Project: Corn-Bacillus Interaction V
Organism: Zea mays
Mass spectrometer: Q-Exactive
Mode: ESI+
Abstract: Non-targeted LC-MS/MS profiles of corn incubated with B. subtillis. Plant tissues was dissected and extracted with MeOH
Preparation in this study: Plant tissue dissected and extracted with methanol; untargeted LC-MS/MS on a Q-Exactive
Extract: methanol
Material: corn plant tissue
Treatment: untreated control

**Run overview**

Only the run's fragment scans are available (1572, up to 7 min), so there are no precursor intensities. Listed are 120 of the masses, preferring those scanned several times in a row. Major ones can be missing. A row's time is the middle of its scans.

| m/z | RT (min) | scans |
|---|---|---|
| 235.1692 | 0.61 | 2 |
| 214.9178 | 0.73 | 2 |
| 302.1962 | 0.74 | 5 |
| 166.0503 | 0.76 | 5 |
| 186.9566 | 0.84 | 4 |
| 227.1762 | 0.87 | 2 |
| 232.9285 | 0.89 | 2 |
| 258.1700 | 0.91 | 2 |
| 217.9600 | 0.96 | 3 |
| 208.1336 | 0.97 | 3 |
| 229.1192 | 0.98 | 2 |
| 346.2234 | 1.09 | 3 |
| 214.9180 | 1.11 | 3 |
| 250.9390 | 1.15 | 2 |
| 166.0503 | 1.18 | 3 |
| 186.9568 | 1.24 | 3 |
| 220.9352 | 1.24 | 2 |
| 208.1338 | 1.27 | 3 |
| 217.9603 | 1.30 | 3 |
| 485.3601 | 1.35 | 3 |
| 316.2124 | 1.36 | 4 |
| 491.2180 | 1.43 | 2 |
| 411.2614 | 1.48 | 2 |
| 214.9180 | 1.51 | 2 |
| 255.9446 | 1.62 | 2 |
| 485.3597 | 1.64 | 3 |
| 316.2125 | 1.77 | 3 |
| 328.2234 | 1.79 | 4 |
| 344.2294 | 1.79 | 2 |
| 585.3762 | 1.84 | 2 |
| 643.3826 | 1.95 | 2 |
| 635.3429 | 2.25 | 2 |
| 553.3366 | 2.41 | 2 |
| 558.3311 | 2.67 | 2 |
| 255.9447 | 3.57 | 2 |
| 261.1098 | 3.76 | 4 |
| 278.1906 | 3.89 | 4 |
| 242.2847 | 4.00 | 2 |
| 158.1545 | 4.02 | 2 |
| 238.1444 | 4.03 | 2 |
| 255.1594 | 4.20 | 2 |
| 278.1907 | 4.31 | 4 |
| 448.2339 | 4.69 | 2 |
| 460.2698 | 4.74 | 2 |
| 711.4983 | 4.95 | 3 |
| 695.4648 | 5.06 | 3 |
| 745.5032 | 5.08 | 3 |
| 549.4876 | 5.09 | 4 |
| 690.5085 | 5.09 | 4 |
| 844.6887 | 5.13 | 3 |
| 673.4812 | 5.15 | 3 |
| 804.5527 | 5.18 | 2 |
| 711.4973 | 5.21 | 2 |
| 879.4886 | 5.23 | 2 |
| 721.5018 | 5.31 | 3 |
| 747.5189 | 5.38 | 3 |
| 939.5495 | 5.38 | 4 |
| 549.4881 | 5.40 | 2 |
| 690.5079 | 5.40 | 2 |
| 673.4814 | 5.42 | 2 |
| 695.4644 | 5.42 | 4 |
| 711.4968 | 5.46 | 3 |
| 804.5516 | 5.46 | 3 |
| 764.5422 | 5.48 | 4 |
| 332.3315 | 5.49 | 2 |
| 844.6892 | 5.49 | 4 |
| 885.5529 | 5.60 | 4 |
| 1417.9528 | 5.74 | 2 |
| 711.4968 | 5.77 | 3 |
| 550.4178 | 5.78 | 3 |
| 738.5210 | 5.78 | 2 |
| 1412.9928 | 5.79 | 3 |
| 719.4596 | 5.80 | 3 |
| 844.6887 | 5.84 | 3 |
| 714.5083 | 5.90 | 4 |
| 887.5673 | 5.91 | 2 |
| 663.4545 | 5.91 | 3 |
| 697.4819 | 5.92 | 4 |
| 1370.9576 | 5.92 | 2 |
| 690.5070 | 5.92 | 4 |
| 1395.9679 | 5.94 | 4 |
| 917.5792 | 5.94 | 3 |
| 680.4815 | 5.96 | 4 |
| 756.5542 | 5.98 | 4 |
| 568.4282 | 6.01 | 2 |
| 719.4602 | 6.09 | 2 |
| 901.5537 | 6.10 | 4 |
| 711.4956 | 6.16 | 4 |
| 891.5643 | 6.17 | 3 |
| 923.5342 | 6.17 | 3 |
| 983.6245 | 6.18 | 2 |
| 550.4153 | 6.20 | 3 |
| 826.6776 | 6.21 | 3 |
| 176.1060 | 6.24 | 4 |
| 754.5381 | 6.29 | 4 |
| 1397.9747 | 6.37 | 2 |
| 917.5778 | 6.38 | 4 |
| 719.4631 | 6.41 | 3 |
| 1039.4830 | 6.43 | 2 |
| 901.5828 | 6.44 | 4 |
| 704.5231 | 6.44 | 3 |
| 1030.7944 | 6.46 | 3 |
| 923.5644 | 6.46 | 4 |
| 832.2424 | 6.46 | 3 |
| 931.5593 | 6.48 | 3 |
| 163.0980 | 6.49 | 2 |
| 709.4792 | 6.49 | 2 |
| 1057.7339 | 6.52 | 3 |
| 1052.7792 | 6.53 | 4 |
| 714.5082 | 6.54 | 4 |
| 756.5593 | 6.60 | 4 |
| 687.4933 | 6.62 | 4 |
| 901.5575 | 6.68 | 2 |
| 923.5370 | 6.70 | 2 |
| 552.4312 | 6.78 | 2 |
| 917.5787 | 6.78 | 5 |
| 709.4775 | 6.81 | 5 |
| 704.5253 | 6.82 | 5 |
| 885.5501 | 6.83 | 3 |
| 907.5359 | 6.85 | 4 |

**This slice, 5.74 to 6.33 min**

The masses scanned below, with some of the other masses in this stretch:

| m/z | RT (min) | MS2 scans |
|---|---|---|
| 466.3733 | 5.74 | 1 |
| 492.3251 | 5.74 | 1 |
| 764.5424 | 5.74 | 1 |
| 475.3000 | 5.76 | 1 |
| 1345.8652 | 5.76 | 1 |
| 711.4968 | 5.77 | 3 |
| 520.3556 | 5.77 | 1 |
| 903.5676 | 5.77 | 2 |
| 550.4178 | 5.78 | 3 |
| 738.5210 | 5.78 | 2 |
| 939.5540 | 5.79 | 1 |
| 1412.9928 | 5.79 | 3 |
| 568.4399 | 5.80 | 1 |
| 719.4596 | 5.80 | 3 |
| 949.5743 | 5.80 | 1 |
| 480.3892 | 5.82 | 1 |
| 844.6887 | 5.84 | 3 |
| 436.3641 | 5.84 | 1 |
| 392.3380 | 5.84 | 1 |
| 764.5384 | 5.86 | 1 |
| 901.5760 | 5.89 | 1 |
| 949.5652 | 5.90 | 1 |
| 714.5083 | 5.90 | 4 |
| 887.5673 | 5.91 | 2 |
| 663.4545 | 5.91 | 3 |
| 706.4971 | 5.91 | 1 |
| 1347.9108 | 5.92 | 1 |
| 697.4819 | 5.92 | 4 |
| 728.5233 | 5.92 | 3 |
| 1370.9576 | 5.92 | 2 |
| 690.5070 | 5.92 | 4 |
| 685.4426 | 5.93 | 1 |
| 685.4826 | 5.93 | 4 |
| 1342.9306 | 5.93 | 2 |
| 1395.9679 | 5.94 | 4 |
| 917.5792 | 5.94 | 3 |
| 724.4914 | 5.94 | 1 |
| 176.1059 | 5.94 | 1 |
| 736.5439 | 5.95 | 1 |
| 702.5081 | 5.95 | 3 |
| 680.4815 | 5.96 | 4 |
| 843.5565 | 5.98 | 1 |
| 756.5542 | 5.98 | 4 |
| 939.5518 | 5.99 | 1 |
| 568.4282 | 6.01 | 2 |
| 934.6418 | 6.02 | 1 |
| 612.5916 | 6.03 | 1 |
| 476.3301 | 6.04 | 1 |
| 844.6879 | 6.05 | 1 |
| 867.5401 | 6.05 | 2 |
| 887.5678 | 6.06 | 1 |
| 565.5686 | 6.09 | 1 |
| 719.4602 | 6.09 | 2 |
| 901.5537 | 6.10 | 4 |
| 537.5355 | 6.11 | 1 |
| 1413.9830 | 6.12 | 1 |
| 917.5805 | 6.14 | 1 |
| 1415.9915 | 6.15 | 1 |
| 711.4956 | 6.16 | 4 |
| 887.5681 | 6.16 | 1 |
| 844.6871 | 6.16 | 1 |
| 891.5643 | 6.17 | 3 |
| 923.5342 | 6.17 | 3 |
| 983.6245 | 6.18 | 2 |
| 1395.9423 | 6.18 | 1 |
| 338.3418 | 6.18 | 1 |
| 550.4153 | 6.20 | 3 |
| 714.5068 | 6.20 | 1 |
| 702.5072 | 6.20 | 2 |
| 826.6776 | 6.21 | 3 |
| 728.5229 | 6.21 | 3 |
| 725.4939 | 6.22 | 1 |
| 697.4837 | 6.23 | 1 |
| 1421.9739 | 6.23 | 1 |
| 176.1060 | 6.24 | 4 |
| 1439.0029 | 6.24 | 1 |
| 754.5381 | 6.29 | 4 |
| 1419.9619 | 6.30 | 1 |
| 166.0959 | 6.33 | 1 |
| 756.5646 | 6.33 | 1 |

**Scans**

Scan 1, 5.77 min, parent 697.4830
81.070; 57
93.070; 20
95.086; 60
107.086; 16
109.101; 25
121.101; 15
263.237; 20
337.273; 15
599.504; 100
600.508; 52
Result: Tentatively the lipid PA 36:4 (C39H69O8P, [M+H]+). (p = 0.57).
Assigned peaks: 81.070 C6H9+; 93.070 C7H9+; 95.086 C7H11+; 107.086 C8H11+; 109.101 C8H13+; 121.101 C9H13+; 263.237 C18H31O+; 337.273 C21H37O3+; 599.504 C39H67O4+

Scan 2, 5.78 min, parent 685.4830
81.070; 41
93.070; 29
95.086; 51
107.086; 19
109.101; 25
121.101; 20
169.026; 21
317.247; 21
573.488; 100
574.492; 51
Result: [M+H]+ of C38H69O8P; a weak lead is CCC=CCC=CCC=CCCCCCCCC(=O)OC(COC(=O)CCCCCCCCCCCCCCC)COP(=O)(O)OC or something close to it. (p = 0.53).
Assigned peaks: 81.070 C6H9+; 93.070 C7H9+; 95.086 C7H11+; 107.086 C8H11+; 109.101 C8H13+; 121.101 C9H13+; 169.026 C4H10O5P+; 317.247 C21H33O2+; 573.488 C37H65O4+

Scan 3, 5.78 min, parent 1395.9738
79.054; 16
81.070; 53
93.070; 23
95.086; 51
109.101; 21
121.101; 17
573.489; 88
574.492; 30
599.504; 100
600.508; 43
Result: Ion formula C76H142NaO16P2+; adduct and structure open. This ion alone may not settle the call. Some main peaks are unassigned, so the spectrum may be mixed.

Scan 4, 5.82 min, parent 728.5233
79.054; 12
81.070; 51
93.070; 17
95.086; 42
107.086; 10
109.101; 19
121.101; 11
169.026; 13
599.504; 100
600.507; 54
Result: [M+NH4]+ of C40H71O8P; probably CCCCCC=CCC=CCCCCCCCC(=O)OCC(COP(=O)(O)OC)OC(=O)CCCCCCCC=CCC=CCCCCC or a near isomer. (p = 0.72).
Assigned peaks: 79.054 C6H7+; 81.070 C6H9+; 93.070 C7H9+; 95.086 C7H11+; 107.086 C8H11+; 109.101 C8H13+; 121.101 C9H13+; 169.026 C4H10O5P+; 599.504 C39H67O4+

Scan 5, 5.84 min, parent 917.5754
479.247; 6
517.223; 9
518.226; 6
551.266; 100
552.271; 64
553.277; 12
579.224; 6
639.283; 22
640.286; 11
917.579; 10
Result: Tentative composition C56H77N4O7+. (p = 0.68).
Ranked candidates for C56H76N4O7 [M+H]+: C=Cc1c(C)c2cc3nc(c4c5nc(cc6[nH]c(cc1[nH]2)c(C)c6CC)C(C)=C5C(=O)OC4(OC)C(=O)OC)C(CCC(=O)OCC=C(C)CCCC(C)CCCC(C)CCCC(C)C)C3C 16%; C=Cc1c2[nH]c(c1C)C=C1N=C(C(=C(O)C(=O)OC)C3=NC(=CC4=NC(=C2)C(C)=C4CC)C(C)=C3C(=O)OC)C(CCC(=O)OCC=C(C)CCCC(C)CCCC(C)CCCC(C)C)C1C 6%; not listed 78%
Assigned peaks: 518.226 C29H32N3O6+; 551.266 C33H35N4O4+; 552.271 C30H38N3O7+; 579.224 C33H31N4O6+; 639.283 C36H39N4O7+; 917.579 C56H77N4O7+ (precursor)

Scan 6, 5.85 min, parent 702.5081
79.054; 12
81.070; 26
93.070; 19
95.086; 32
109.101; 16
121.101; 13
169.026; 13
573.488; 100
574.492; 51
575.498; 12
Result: Tentative composition C38H73NO8P+. (p = 0.68).
Assigned peaks: 79.054 C6H7+; 81.070 C6H9+; 93.070 C7H9+; 95.086 C7H11+; 109.101 C8H13+; 121.101 C9H13+; 169.026 C4H10O5P+; 573.488 C37H65O4+

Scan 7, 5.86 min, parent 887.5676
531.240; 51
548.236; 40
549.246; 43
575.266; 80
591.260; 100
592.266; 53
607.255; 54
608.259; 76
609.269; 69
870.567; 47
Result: Tentative composition C55H75N4O6+. (p = 0.58).
Ranked candidates for C55H74N4O6 [M+H]+: Bacteriochlorophyll B, CC=C1c2cc3[nH]c4c(c3C)C(=O)C(C(=O)OC)c4c3nc(cc4[nH]c(cc(n2)C1C)c(C(C)=O)c4C)C(C)C3CCC(=O)OCC=C(C)CCCC(C)CCCC(C)CCCC(C)C 20%; C=Cc1c2[nH]c(c1C)C=C1NC(=C3c4[nH]c(c(C)c4C(=O)C3C(=O)OC)C=c3[nH]c(c(C=O)c3CC)=C2)C(CCC(=O)OCC=C(C)CCCC(C)CCCC(C)CCCC(C)C)C1C 5%; C=Cc1c(C)c2cc3nc(c4c5[nH]c(cc6nc(cc1[nH]2)C(=CO)C6CC)c(C)c5C(=O)C4C(=O)OC)C(CCC(=O)OCC=C(C)CCCC(C)CCCC(C)CCCC(C)C)C3C 3%; not listed 72%
Assigned peaks: 531.240 C33H31N4O3+; 575.266 C35H35N4O4+; 591.260 C35H35N4O5+; 592.266 C35H36N4O5+•; 607.255 C35H35N4O6+; 609.269 C35H37N4O6+; 870.567 C55H74N4O5+•

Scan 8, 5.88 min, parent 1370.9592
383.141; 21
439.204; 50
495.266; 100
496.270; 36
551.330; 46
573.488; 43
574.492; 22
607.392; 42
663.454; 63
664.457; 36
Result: Unknown.

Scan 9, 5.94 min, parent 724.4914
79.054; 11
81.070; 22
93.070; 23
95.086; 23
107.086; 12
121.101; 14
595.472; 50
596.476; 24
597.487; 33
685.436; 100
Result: Tentative composition C38H72NNaO8P+. This ion alone may not settle the call. (p = 0.71).
Assigned peaks: 79.054 C6H7+; 81.070 C6H9+; 93.070 C7H9+; 95.086 C7H11+; 107.086 C8H11+; 121.101 C9H13+

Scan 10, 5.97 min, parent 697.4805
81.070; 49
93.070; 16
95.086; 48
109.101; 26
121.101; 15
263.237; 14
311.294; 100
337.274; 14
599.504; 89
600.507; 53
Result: C39H70O8P+; most likely C39H69O8P as [M+H]+. No structure assigned. (p = 0.96). Class: Glycerophospholipids.
Assigned peaks: 81.070 C6H9+; 93.070 C7H9+; 95.086 C7H11+; 109.101 C8H13+; 121.101 C9H13+; 263.237 C18H31O+; 311.294 C20H39O2+; 337.274 C21H37O3+; 599.504 C39H67O4+

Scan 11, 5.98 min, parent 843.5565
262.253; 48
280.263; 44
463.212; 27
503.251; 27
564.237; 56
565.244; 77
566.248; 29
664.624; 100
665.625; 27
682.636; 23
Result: Unassigned.

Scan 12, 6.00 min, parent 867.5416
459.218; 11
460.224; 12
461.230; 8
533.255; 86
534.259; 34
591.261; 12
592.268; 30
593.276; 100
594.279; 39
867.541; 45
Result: Tentative composition C55H71N4O5+. (p = 0.65).
Assigned peaks: 460.224 C27H30N3O4+; 461.230 C29H33O5+; 533.255 C33H33N4O3+; 591.261 C35H35N4O5+; 592.268 C35H36N4O5+•; 593.276 C35H37N4O5+; 867.541 C55H71N4O5+ (precursor)

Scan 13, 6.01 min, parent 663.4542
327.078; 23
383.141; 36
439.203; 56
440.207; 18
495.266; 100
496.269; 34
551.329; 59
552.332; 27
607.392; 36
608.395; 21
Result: Level 2: Tris(2,4-di-tert-butylphenyl)phosphate | C42H63O4P | [M+H]+ | CC(C)(C)c1cc(C(C)(C)C)ccc1OP(=O)(Oc1ccc(C(C)(C)C)cc1C(C)(C)C)Oc1ccc(C(C)(C)C)cc1C(C)(C)C.
Assigned peaks: 327.078 C18H16O4P+; 383.141 C22H24O4P+; 439.203 C26H32O4P+; 495.266 C30H40O4P+; 551.329 C34H48O4P+; 607.392 C38H56O4P+

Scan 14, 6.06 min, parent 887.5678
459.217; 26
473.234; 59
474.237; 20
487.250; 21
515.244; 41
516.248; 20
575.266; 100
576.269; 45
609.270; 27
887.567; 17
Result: Tentative composition C55H75N4O6+. (p = 0.68).
Assigned peaks: 575.266 C35H35N4O4+; 609.270 C35H37N4O6+; 887.567 C55H75N4O6+ (precursor)

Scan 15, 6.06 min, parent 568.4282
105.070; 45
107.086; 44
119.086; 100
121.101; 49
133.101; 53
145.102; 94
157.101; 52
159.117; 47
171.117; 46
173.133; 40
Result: Candidate ion formulas, none certain: C36H59NO2P+, score 0.08. Low-mass fragments fit 173.133 C13H17+, 171.117 C13H15+, 159.117 C12H15+, 157.101 C12H13+, 145.102 C11H13+, 133.101 C10H13+, 121.101 C9H13+, 119.086 C9H11+, 107.086 C8H11+, 105.070 C8H9+.

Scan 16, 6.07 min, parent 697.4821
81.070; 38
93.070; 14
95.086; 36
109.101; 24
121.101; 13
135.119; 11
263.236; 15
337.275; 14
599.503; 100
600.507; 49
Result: Tentatively the lipid PA 36:4 (C39H69O8P, [M+H]+). (p = 0.57).
Assigned peaks: 81.070 C6H9+; 93.070 C7H9+; 95.086 C7H11+; 109.101 C8H13+; 121.101 C9H13+; 263.236 C18H31O+; 337.275 C21H37O3+; 599.503 C39H67O4+

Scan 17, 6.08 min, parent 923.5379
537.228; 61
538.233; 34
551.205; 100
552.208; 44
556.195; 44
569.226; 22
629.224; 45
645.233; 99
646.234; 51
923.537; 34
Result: Tentative composition C55H72N4NaO7+. This ion alone may not settle the call. (p = 0.62).
Assigned peaks: 629.224 C36H34N2NaO7+; 923.537 C55H72N4NaO7+ (precursor)

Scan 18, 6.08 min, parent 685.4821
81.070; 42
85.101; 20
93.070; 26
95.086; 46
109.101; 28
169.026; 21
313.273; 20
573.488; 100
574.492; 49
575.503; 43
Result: [M+H]+ of C38H69O8P; a weak lead is CCC=CCC=CCC=CCCCCCCCC(=O)OC(COC(=O)CCCCCCCCCCCCCCC)COP(=O)(O)OC or something close to it. (p = 0.53).
Assigned peaks: 81.070 C6H9+; 85.101 C6H13+; 93.070 C7H9+; 95.086 C7H11+; 109.101 C8H13+; 169.026 C4H10O5P+; 313.273 C19H37O3+; 573.488 C37H65O4+; 575.503 C37H67O4+

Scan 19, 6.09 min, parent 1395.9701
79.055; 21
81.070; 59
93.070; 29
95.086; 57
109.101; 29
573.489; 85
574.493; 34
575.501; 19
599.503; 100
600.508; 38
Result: Ion formula C76H142NaO16P2+; adduct and structure open. This ion alone may not settle the call. (p = 0.97).
Assigned peaks: 79.055 C6H7+; 81.070 C6H9+; 93.070 C7H9+; 95.086 C7H11+; 109.101 C8H13+

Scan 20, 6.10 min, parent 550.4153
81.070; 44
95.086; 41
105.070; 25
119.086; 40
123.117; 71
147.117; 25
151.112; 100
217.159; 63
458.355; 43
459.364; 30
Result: Low-mass fragments fit 147.117 C11H15+, 123.117 C9H15+, 119.086 C9H11+, 105.070 C8H9+, 95.086 C7H11+, 81.070 C6H9+.

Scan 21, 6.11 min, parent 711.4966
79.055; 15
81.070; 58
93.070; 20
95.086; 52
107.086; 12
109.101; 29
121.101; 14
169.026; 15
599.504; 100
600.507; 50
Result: [M+H]+ of C40H71O8P; a weak lead is CCCCCC=CCC=CCCCCCCCC(=O)OCC(COP(=O)(O)OC)OC(=O)CCCCCCCC=CCC=CCCCCC or something close to it. (p = 0.56).
Assigned peaks: 79.055 C6H7+; 81.070 C6H9+; 93.070 C7H9+; 95.086 C7H11+; 107.086 C8H11+; 109.101 C8H13+; 121.101 C9H13+; 169.026 C4H10O5P+; 599.504 C39H67O4+

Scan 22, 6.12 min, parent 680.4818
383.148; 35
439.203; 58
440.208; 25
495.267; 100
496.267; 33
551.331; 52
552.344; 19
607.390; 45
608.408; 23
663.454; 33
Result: Comes out with scan 13, and the two masses fit one molecule, C42H63O4P, as [M+H]+ there and [M+NH4]+ here. Likely Tris(2,4-di-tert-butylphenyl)phosphate, CC(C)(C)c1ccc(OP(=O)(Oc2ccc(C(C)(C)C)cc2C(C)(C)C)Oc2ccc(C(C)(C)C)cc2C(C)(C)C)c(C(C)(C)C)c1 (C42H63O4P, [M+NH4]+). (p = 0.83).
Ranked candidates for C42H63O4P [M+NH4]+: Tris(2,4-di-tert-butylphenyl)phosphate, CC(C)(C)c1ccc(OP(=O)(Oc2ccc(C(C)(C)C)cc2C(C)(C)C)Oc2ccc(C(C)(C)C)cc2C(C)(C)C)c(C(C)(C)C)c1 83%; not listed 17%
Assigned peaks: 439.203 C26H32O4P+; 495.267 C30H40O4P+; 551.331 C34H48O4P+; 607.390 C38H56O4P+; 663.454 C42H64O4P+

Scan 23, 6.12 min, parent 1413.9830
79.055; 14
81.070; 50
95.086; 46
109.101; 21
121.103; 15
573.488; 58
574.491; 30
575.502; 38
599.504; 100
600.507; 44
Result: Low-mass fragments fit 109.101 C8H13+, 95.086 C7H11+, 81.070 C6H9+, 79.055 C6H7+.

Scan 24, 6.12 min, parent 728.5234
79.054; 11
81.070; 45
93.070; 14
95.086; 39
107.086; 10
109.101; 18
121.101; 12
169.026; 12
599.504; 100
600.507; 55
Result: [M+NH4]+ of C40H71O8P; probably CCCCCC=CCC=CCCCCCCCC(=O)OCC(COP(=O)(O)OC)OC(=O)CCCCCCCC=CCC=CCCCCC or a near isomer. (p = 0.72).
Assigned peaks: 79.054 C6H7+; 81.070 C6H9+; 93.070 C7H9+; 95.086 C7H11+; 107.086 C8H11+; 109.101 C8H13+; 121.101 C9H13+; 169.026 C4H10O5P+; 599.504 C39H67O4+

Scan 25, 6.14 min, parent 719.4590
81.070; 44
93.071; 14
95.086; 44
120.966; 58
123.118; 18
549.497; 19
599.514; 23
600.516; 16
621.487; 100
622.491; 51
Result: Tentative composition C39H69NaO8P+. (p = 0.55).
Assigned peaks: 81.070 C6H9+; 93.071 C7H9+; 95.086 C7H11+; 123.118 C9H15+; 621.487 C39H66NaO4+; 622.491 C39H67NaO4+•

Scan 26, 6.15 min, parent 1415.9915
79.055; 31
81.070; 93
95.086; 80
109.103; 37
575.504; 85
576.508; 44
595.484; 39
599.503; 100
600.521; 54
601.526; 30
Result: Low-mass fragments fit 95.086 C7H11+, 81.070 C6H9+, 79.055 C6H7+.

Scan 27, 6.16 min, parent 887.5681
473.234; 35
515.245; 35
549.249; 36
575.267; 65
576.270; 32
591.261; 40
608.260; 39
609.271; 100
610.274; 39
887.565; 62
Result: Tentative composition C55H75N4O6+. (p = 0.58). Class: Tetrapyrroles and derivatives.
Ranked candidates for C55H74N4O6 [M+H]+: Bacteriochlorophyll B, CC=C1c2cc3[nH]c4c(c3C)C(=O)C(C(=O)OC)c4c3nc(cc4[nH]c(cc(n2)C1C)c(C(C)=O)c4C)C(C)C3CCC(=O)OCC=C(C)CCCC(C)CCCC(C)CCCC(C)C 18%; C=Cc1c2[nH]c(c1C)C=C1NC(=C3c4[nH]c(c(C)c4C(=O)C3C(=O)OC)C=c3[nH]c(c(C=O)c3CC)=C2)C(CCC(=O)OCC=C(C)CCCC(C)CCCC(C)CCCC(C)C)C1C 4%; not listed 78%
Assigned peaks: 549.249 C33H33N4O4+; 575.267 C35H35N4O4+; 591.261 C35H35N4O5+; 608.260 C35H36N4O6+•; 609.271 C35H37N4O6+; 887.565 C55H75N4O6+ (precursor)

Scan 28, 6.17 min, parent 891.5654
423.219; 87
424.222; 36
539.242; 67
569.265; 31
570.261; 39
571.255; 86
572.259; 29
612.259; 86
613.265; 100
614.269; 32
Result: Unassigned.

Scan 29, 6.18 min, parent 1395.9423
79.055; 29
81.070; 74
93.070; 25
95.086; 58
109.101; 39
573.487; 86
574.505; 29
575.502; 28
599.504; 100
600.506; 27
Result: Low-mass fragments fit 109.101 C8H13+, 95.086 C7H11+, 93.070 C7H9+, 81.070 C6H9+, 79.055 C6H7+.

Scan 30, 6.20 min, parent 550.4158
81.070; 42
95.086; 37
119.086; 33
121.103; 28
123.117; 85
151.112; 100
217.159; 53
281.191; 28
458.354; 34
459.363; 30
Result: Low-mass fragments fit 123.117 C9H15+, 119.086 C9H11+, 95.086 C7H11+, 81.070 C6H9+.

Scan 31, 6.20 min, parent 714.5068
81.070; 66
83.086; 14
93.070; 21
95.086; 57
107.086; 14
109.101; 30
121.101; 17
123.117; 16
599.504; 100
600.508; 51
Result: Ion formula C39H73NO8P+; adduct and structure open. (p = 0.96).
Assigned peaks: 81.070 C6H9+; 83.086 C6H11+; 93.070 C7H9+; 95.086 C7H11+; 107.086 C8H11+; 109.101 C8H13+; 121.101 C9H13+; 123.117 C9H15+

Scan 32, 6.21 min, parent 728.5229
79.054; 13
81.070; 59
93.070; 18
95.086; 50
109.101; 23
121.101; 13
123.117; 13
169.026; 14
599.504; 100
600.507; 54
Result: [M+NH4]+ of C40H71O8P; probably CCCCCC=CCC=CCCCCCCCC(=O)OCC(COP(=O)(O)OC)OC(=O)CCCCCCCC=CCC=CCCCCC or a near isomer. (p = 0.72).
Assigned peaks: 79.054 C6H7+; 81.070 C6H9+; 93.070 C7H9+; 95.086 C7H11+; 109.101 C8H13+; 121.101 C9H13+; 123.117 C9H15+; 169.026 C4H10O5P+; 599.504 C39H67O4+

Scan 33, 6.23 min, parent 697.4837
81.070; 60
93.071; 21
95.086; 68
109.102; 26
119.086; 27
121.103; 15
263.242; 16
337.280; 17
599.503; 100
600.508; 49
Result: Tentatively the lipid PA 36:4 (C39H69O8P, [M+H]+). (p = 0.57).
Assigned peaks: 81.070 C6H9+; 93.071 C7H9+; 95.086 C7H11+; 109.102 C8H13+; 119.086 C9H11+; 599.503 C39H67O4+

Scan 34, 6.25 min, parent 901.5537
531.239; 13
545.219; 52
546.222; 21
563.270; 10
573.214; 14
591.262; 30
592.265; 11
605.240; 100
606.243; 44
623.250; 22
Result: Tentative composition C55H73N4O7+. This scan alone may not settle the call. (p = 0.65).
Ranked candidates for C55H72N4O7 [M+H]+: C=Cc1c(C)c2cc3nc(c4c5[nH]c(cc6nc(cc1[nH]2)C(C=O)=C6CC)c(C)c5C(=O)C4(O)C(=O)OC)C(CCC(=O)OCC=C(C)CCCC(C)CCCC(C)CCCC(C)C)C3C 19%; not listed 81%
Assigned peaks: 545.219 C33H29N4O4+; 563.270 C36H37NO5+•; 573.214 C34H29N4O5+; 591.262 C35H35N4O5+; 605.240 C35H33N4O6+; 623.250 C35H35N4O7+

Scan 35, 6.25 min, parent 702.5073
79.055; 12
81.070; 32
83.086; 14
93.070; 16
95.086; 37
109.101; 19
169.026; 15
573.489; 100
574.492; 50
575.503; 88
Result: Tentative composition C38H73NO8P+. (p = 0.68).
Ranked candidates for C38H69O8P [M+NH4]+: CCC=CCC=CCC=CCCCCCCCC(=O)OC(COC(=O)CCCCCCCCCCCCCCC)COP(=O)(O)OC 13%; not listed 87%
Assigned peaks: 79.055 C6H7+; 81.070 C6H9+; 83.086 C6H11+; 93.070 C7H9+; 95.086 C7H11+; 109.101 C8H13+; 169.026 C4H10O5P+; 573.489 C37H65O4+; 575.503 C37H67O4+

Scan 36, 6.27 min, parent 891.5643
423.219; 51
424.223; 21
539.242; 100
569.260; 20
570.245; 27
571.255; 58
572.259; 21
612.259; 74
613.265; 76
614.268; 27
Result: No confident match or formula.

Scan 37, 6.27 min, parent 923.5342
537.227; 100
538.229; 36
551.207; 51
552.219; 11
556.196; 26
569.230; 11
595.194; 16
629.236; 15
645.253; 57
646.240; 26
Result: Tentative composition C55H72N4NaO7+. This ion alone may not settle the call. (p = 0.57).
Assigned peaks: 552.219 C37H30NO4+; 595.194 C34H28N4NaO5+

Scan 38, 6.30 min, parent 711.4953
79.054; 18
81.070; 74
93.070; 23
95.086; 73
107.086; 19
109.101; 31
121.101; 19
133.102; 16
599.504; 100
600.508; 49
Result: [M+H]+ of C40H71O8P; probably CCCCCC=CCC=CCCCCCCCC(=O)OCC(COP(=O)(O)OC)OC(=O)CCCCCCCC=CCC=CCCCCC or a near isomer. (p = 0.75).
Ranked candidates for C40H71O8P [M+H]+: CCCCCC=CCC=CCCCCCCCC(=O)OCC(COP(=O)(O)OC)OC(=O)CCCCCCCC=CCC=CCCCCC 21%; not listed 79%
Assigned peaks: 79.054 C6H7+; 81.070 C6H9+; 93.070 C7H9+; 95.086 C7H11+; 107.086 C8H11+; 109.101 C8H13+; 121.101 C9H13+; 133.102 C10H13+; 599.504 C39H67O4+

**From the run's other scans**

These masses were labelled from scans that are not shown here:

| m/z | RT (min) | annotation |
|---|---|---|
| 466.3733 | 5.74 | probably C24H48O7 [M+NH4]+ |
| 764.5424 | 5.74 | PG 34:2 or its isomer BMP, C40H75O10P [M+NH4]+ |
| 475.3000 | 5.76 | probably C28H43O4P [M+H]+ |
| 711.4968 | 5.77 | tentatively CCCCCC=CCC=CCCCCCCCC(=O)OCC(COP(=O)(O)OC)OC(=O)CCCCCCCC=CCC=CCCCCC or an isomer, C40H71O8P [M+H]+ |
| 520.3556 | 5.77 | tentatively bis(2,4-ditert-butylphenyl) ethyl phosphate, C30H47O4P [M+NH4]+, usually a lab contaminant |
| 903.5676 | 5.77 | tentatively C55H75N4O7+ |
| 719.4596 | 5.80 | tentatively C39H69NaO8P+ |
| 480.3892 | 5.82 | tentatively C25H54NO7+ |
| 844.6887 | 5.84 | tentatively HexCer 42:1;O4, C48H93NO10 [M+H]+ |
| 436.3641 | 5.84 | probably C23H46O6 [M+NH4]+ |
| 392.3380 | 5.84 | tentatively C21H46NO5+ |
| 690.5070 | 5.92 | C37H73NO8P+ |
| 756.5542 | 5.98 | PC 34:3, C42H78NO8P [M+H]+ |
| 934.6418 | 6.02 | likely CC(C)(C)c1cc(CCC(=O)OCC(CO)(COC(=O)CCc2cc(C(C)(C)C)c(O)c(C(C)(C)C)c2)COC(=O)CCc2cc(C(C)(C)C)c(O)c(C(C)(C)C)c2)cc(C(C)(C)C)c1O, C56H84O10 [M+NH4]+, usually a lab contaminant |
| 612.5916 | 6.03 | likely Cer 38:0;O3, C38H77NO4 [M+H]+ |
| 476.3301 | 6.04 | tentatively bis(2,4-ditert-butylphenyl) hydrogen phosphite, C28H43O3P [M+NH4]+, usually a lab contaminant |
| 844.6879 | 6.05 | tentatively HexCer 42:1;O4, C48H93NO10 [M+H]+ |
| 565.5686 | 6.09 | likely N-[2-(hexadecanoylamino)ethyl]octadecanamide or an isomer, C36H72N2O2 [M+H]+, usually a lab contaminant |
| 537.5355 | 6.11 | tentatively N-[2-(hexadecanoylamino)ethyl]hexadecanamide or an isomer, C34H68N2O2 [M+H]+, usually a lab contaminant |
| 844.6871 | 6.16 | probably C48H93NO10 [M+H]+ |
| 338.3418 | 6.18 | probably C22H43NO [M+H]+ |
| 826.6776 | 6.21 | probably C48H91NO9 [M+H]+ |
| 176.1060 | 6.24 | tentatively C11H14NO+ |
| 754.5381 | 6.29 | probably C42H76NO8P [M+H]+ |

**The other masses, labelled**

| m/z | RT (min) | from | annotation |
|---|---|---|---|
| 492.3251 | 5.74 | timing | probably [M+NH4]+ of the molecule that gives 475.3000 (C28H43O4P) |
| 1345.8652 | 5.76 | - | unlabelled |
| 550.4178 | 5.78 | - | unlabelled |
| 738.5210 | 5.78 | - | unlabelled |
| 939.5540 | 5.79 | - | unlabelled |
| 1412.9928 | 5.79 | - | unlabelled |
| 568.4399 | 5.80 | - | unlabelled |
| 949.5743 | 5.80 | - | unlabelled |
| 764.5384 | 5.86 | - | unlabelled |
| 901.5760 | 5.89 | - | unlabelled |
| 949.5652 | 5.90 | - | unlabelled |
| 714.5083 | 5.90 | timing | probably [M+NH4]+ of the molecule that gives 697.4819 (tentatively PA 36:4) |
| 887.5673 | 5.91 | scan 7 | tentatively C55H75N4O6+ |
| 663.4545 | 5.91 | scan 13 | putatively Tris(2,4-di-tert-butylphenyl)phosphate, C42H63O4P [M+H]+, usually a lab contaminant |
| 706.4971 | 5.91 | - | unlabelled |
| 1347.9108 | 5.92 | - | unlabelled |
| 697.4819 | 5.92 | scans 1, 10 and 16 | tentatively PA 36:4, C39H69O8P [M+H]+ |
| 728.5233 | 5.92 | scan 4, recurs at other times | likely CCCCCC=CCC=CCCCCCCCC(=O)OCC(COP(=O)(O)OC)OC(=O)CCCCCCCC=CCC=CCCCCC or an isomer, C40H71O8P [M+NH4]+ (perhaps background, or a peak's tail) |
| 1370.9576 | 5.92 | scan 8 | unlabelled |
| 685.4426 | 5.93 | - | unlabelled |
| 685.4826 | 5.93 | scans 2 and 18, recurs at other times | tentatively CCC=CCC=CCC=CCCCCCCCC(=O)OC(COC(=O)CCCCCCCCCCCCCCC)COP(=O)(O)OC or an isomer, C38H69O8P [M+H]+ (perhaps background, or a peak's tail) |
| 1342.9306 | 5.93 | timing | probably [2M+NH4]+ of the molecule that gives 663.4545 (putatively Tris(2,4-di-tert-butylphenyl)phosphate), usually a lab contaminant |
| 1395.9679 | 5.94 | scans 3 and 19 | probably C76H142NaO16P2+ (the spectrum may be mixed) |
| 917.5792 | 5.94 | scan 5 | tentatively C56H77N4O7+ |
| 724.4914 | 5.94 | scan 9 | tentatively C38H72NNaO8P+ |
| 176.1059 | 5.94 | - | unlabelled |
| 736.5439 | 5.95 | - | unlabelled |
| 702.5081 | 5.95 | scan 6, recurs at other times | tentatively C38H73NO8P+ (perhaps background, or a peak's tail) |
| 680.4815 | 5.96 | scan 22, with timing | probably [M+NH4]+ of the molecule that gives 663.4545 (putatively Tris(2,4-di-tert-butylphenyl)phosphate), usually a lab contaminant |
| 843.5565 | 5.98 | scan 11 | unlabelled |
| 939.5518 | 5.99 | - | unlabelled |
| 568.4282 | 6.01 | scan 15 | unlabelled |
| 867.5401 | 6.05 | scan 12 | tentatively C55H71N4O5+ |
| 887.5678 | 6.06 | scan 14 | tentatively C55H75N4O6+ |
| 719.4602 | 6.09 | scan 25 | tentatively C39H69NaO8P+ |
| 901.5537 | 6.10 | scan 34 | tentatively C55H73N4O7+ |
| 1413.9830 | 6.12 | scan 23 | unlabelled |
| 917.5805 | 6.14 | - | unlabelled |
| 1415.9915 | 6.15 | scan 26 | unlabelled |
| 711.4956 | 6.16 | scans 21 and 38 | likely CCCCCC=CCC=CCCCCCCCC(=O)OCC(COP(=O)(O)OC)OC(=O)CCCCCCCC=CCC=CCCCCC or an isomer, C40H71O8P [M+H]+ |
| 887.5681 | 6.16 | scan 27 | tentatively C55H75N4O6+ |
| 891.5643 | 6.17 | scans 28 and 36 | unlabelled |
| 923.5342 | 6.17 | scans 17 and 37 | tentatively C55H72N4NaO7+ |
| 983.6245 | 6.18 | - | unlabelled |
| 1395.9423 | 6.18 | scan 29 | unlabelled |
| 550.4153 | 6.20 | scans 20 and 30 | unlabelled |
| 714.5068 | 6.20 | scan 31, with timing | probably [M+NH4]+ of the molecule that gives 697.4837 (tentatively PA 36:4) |
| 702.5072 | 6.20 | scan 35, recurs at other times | tentatively C38H73NO8P+ (perhaps background, or a peak's tail) |
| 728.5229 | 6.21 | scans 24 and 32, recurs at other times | likely CCCCCC=CCC=CCCCCCCCC(=O)OCC(COP(=O)(O)OC)OC(=O)CCCCCCCC=CCC=CCCCCC or an isomer, C40H71O8P [M+NH4]+ (perhaps background, or a peak's tail) |
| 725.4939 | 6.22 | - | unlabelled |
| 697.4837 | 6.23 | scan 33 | tentatively PA 36:4, C39H69O8P [M+H]+ |
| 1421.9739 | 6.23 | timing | probably [2M+H]+ of the molecule that gives 711.4956 (C40H71O8P) |
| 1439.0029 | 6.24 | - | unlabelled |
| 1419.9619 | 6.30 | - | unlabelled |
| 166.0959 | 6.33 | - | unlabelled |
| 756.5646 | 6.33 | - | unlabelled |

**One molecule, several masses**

- At 5.76 min, 2 masses probably come from one molecule, C28H43O4P: 475.3000 [M+H]+ and 492.3251 [M+NH4]+.
- At 5.91 min, 3 masses probably come from one molecule, putatively Tris(2,4-di-tert-butylphenyl)phosphate (C42H63O4P), usually a lab contaminant: 663.4545 [M+H]+, 680.4815 [M+NH4]+ and 1342.9306 [2M+NH4]+.
- At 5.92 min, 2 masses probably come from one molecule, tentatively PA 36:4 (C39H69O8P): 697.4819 [M+H]+ and 714.5083 [M+NH4]+.
- At 6.16 min, 2 masses probably come from one molecule, likely CCCCCC=CCC=CCCCCCCCC(=O)OCC(COP(=O)(O)OC)OC(=O)CCCCCCCC=CCC=CCCCCC or an isomer (C40H71O8P): 711.4956 [M+H]+ and 1421.9739 [2M+H]+.
- At 6.23 min, 2 masses probably come from one molecule, tentatively PA 36:4 (C39H69O8P): 697.4837 [M+H]+ and 714.5068 [M+NH4]+.